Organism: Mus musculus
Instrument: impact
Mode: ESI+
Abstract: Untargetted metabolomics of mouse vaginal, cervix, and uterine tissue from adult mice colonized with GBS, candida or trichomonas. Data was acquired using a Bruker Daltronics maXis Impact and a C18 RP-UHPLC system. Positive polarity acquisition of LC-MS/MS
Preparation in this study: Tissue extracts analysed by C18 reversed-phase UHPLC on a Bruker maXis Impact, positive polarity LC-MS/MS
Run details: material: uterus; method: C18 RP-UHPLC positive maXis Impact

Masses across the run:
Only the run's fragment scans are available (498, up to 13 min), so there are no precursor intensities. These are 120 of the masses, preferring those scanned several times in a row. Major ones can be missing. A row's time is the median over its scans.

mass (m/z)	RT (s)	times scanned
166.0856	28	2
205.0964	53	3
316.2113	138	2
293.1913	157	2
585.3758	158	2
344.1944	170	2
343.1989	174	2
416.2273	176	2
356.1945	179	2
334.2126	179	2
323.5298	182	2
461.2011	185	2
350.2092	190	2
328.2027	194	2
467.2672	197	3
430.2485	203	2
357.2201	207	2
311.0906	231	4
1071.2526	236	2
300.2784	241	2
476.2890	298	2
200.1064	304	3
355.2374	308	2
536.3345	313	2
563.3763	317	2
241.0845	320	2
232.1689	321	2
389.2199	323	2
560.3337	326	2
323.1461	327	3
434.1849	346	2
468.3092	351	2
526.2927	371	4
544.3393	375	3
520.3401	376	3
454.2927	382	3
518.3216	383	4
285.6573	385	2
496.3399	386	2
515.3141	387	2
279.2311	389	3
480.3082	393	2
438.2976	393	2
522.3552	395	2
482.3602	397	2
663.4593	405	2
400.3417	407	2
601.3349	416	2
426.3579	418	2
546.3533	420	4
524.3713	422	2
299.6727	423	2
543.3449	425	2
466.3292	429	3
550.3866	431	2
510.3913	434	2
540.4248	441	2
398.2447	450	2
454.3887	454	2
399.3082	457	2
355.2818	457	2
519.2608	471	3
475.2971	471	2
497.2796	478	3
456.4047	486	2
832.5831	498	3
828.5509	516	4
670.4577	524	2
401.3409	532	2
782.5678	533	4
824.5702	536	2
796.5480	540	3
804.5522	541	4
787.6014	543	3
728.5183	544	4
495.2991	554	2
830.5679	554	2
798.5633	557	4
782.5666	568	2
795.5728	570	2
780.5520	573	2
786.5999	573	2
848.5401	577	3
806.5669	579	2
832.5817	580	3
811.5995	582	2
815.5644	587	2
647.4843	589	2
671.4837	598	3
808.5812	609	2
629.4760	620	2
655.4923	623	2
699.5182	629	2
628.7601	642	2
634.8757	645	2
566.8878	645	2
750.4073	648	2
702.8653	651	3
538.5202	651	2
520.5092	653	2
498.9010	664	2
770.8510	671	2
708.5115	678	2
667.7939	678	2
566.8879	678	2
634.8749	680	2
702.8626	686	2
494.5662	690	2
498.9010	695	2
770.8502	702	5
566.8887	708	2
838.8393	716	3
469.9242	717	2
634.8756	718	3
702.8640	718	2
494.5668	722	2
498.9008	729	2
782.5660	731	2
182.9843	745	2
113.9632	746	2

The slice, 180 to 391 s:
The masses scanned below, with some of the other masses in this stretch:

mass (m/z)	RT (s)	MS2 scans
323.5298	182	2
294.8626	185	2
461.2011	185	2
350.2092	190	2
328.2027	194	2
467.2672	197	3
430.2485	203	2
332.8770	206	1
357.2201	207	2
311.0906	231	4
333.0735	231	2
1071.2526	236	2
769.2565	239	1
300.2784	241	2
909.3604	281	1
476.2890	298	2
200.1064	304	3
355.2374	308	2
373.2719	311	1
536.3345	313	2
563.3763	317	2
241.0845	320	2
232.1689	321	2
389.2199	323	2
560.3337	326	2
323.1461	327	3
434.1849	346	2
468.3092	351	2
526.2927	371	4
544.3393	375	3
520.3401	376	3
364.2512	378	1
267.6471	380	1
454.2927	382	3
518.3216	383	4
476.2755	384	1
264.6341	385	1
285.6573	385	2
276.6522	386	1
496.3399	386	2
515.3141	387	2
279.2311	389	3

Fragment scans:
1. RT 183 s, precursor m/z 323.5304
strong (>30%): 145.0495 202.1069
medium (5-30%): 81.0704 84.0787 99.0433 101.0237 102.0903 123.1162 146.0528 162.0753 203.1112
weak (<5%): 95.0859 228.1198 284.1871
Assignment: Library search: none. No confident formula. Fragments with one fitting formula: 123.1162 C9H15+, 101.0237 C4H5O3+, 81.0704 C6H9+.

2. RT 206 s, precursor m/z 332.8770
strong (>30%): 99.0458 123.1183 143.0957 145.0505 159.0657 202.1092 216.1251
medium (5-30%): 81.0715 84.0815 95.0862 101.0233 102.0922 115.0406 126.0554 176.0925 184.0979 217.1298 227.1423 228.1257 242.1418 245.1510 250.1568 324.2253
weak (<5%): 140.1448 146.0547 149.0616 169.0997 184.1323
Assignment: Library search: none. No confident formula. Fragments with one fitting formula: 126.0554 C6H8NO2+, 101.0233 C4H5O3+, 95.0862 C7H11+, 84.0815 C5H10N+.

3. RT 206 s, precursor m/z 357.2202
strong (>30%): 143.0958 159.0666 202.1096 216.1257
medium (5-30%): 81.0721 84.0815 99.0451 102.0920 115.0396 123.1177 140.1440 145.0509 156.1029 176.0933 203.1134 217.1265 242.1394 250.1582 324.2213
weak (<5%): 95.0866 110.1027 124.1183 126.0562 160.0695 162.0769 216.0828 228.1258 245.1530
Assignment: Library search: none. No confident formula. Fragments with one fitting formula: 140.1440 C9H18N+, 102.0920 C5H12NO+, 84.0815 C5H10N+.

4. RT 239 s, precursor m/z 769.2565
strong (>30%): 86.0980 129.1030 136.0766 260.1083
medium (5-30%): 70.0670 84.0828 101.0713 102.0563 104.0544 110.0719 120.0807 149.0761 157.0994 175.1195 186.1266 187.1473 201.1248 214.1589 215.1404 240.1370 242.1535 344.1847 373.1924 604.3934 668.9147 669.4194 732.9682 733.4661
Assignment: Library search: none. No confident formula. Fragments with one fitting formula: 129.1030 C6H13N2O+, 120.0807 C8H10N+, 101.0713 C4H9N2O+.

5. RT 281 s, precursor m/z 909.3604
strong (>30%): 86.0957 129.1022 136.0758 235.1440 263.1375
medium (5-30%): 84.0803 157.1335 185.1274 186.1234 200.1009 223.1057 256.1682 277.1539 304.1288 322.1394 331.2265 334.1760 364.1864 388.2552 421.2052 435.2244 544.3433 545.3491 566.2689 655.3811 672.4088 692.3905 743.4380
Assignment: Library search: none. No confident formula. Fragments with one fitting formula: 157.1335 C8H17N2O+, 136.0758 C8H10NO+, 86.0957 C5H12N+, 84.0803 C5H10N+.

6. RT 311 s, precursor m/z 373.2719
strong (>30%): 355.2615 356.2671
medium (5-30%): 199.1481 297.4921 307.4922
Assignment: Composition C24H37O3+; not identified further.
Candidates for C24H40O5 [M+H-2H2O]+, with the chance of each: cholic acid, CC(CCC(=O)O)C1CCC2C3C(O)CC4CC(O)CCC4(C)C3CC(O)C12C: 0.27; not listed: 0.73
Fragment ions: 199.1481 = C15H19+; 355.2615 = C24H35O2+

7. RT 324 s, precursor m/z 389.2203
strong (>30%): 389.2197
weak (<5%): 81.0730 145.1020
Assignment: Best ion formula, uncertain: C23H30N2NaO2+. A better scan would help confirm this.

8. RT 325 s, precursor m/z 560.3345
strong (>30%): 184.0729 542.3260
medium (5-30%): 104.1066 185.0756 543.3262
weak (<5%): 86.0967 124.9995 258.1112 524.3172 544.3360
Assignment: Probably LPC 20:4;O, C28H50NO8P, as [M+H]+.
Fragment ions: 86.0967 = C5H12N+; 104.1066 = C5H14NO+; 542.3260 = C28H49NO7P+; 543.3262 = C28H50NO7P+•

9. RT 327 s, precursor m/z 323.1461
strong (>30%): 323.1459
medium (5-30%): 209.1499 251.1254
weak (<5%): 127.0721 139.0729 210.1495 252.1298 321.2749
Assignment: Best ion formula, uncertain: C15H24NaO6+. A better scan would help confirm this.
Fragment ions: 127.0721 = C5H12NaO2+; 139.0729 = C6H12NaO2+; 209.1499 = C11H22NaO2+; 323.1459 = C15H24NaO6+ (precursor)

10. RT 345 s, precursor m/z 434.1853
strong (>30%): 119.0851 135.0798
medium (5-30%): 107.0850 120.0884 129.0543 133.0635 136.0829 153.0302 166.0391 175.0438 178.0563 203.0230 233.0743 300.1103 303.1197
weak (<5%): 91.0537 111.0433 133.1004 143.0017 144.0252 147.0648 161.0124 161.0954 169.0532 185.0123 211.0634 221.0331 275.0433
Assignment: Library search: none. No confident formula. Fragments with one fitting formula: 119.0851 C9H11+, 107.0850 C8H11+.

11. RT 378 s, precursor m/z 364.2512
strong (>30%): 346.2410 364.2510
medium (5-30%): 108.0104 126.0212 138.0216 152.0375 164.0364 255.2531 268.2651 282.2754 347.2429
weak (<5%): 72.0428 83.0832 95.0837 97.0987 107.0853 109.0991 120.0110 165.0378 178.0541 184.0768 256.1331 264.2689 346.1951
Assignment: C18H38NO4S+; most likely C18H37NO4S as [M+H]+. No structure assigned. Likely class: Organic sulfonic acids and derivatives.
Candidates for C18H37NO4S [M+H]+, with the chance of each: CCCCCCCCCCCCCCC(=O)CNCCS(=O)(=O)O (in silico): 0.21; not listed: 0.79
Fragment ions: 107.0853 = C8H11+; 108.0104 = C2H6NO2S+; 120.0110 = C3H6NO2S+; 126.0212 = C2H8NO3S+; 138.0216 = C3H8NO3S+; 152.0375 = C4H10NO3S+; 164.0364 = C5H10NO3S+; 264.2689 = C18H34N+; 346.2410 = C18H36NO3S+; 364.2510 = C18H38NO4S+ (precursor)

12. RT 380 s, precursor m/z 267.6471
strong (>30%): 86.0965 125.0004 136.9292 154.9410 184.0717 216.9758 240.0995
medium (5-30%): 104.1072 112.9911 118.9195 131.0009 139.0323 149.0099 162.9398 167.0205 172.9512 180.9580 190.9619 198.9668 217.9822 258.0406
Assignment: Likely inorganic or metal-containing ion. A better scan would help confirm this.

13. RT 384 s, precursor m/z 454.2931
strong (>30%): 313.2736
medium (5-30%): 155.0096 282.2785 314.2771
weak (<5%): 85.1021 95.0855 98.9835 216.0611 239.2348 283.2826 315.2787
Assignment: lysophosphatidylethanolamine; LPE 16:0; C21H44NO7P; [M+H]+.
Fragment ions: 155.0096 = C3H8O5P+; 282.2785 = C18H36NO+; 313.2736 = C19H37O3+

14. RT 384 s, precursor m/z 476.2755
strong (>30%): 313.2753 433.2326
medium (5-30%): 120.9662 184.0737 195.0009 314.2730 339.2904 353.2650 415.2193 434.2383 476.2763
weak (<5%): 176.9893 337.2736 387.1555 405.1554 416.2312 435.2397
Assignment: Comes out with scan 13, and the two masses fit one molecule, C21H44NO7P, as [M+H]+ there and [M+Na]+ here. Tentatively the lipid LPE 16:0 (C21H44NO7P, [M+Na]+).
Fragment ions: 195.0009 = C3H9NaO6P+; 353.2650 = C19H38NaO4+; 415.2193 = C19H37NaO6P+; 433.2326 = C19H39NaO7P+; 476.2763 = C21H44NNaO7P+ (precursor)

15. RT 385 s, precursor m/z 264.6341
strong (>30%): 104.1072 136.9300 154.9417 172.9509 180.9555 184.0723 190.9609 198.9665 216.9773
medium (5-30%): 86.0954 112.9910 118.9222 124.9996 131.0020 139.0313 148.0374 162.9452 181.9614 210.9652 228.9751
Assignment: Likely inorganic or metal-containing ion. A better scan would help confirm this.

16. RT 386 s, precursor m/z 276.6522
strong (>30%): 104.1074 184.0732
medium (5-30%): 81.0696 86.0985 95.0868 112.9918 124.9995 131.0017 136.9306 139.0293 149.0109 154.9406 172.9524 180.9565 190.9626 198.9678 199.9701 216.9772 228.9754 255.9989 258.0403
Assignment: Likely inorganic or metal-containing ion. A better scan would help confirm this.

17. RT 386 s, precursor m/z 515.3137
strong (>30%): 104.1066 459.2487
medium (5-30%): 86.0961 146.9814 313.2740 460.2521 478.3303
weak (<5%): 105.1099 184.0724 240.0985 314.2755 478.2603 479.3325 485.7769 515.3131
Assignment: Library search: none. No confident formula. Mass differences fit C4H8 to 459.2487. Fragments with one fitting formula: 104.1066 C5H14NO+, 86.0961 C5H12N+.

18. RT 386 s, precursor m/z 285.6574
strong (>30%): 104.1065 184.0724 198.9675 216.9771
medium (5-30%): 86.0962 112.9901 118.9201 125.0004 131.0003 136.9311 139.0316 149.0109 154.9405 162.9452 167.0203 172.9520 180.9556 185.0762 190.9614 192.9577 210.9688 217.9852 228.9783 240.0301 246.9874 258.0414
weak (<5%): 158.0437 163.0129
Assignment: Likely inorganic or metal-containing ion. A better scan would help confirm this.

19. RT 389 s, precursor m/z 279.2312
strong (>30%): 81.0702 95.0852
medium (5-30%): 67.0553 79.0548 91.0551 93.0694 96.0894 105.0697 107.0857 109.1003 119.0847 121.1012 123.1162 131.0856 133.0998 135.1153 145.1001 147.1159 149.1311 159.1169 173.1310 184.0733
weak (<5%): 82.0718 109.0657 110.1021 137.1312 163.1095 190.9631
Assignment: Probably FA 18:3, C18H30O2, as [M+H]+.
Fragment ions: 79.0548 = C6H7+; 81.0702 = C6H9+; 91.0551 = C7H7+; 93.0694 = C7H9+; 95.0852 = C7H11+; 105.0697 = C8H9+; 107.0857 = C8H11+; 109.1003 = C8H13+; 119.0847 = C9H11+; 121.1012 = C9H13+; 123.1162 = C9H15+; 131.0856 = C10H11+; 133.0998 = C10H13+; 135.1153 = C10H15+; 137.1312 = C10H17+; 145.1001 = C11H13+; 147.1159 = C11H15+; 149.1311 = C11H17+

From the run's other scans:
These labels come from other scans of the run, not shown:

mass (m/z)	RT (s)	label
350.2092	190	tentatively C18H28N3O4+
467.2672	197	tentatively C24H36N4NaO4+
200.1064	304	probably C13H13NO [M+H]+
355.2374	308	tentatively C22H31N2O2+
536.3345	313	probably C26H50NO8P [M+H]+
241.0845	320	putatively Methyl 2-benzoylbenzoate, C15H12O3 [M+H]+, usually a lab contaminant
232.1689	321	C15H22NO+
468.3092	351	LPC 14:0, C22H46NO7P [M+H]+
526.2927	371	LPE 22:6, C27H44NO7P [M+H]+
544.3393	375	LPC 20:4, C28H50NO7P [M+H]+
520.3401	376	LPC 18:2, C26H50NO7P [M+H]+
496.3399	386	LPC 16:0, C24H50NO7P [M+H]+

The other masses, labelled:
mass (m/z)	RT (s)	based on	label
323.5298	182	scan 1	no label
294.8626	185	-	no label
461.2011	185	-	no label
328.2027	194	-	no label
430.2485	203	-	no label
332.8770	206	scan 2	no label
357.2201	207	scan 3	no label
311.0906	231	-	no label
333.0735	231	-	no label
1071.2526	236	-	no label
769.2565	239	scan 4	no label
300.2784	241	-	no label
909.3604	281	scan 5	no label
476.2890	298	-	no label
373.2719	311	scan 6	C24H37O3+
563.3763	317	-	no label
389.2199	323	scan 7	tentatively C23H30N2NaO2+
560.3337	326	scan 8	likely LPC 20:4;O, C28H50NO8P [M+H]+
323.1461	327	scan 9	tentatively C15H24NaO6+
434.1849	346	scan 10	no label
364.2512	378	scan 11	probably C18H37NO4S [M+H]+
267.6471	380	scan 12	probably an inorganic or metal-containing ion
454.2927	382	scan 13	LPE 16:0, C21H44NO7P [M+H]+
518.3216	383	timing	probably [M+Na]+ of the molecule that gives 496.3399 (LPC 16:0)
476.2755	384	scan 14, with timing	probably [M+Na]+ of the molecule that gives 454.2927 (LPE 16:0)
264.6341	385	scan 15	probably an inorganic or metal-containing ion
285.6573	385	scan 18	probably an inorganic or metal-containing ion
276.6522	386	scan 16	probably an inorganic or metal-containing ion
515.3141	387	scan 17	no label
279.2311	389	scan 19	likely FA 18:3, C18H30O2 [M+H]+

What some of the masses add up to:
- At 382 s, 2 masses probably come from one molecule, LPE 16:0 (C21H44NO7P): 454.2927 [M+H]+ and 476.2755 [M+Na]+.
- At 386 s, 2 masses probably come from one molecule, LPC 16:0 (C24H50NO7P): 496.3399 [M+H]+ and 518.3216 [M+Na]+.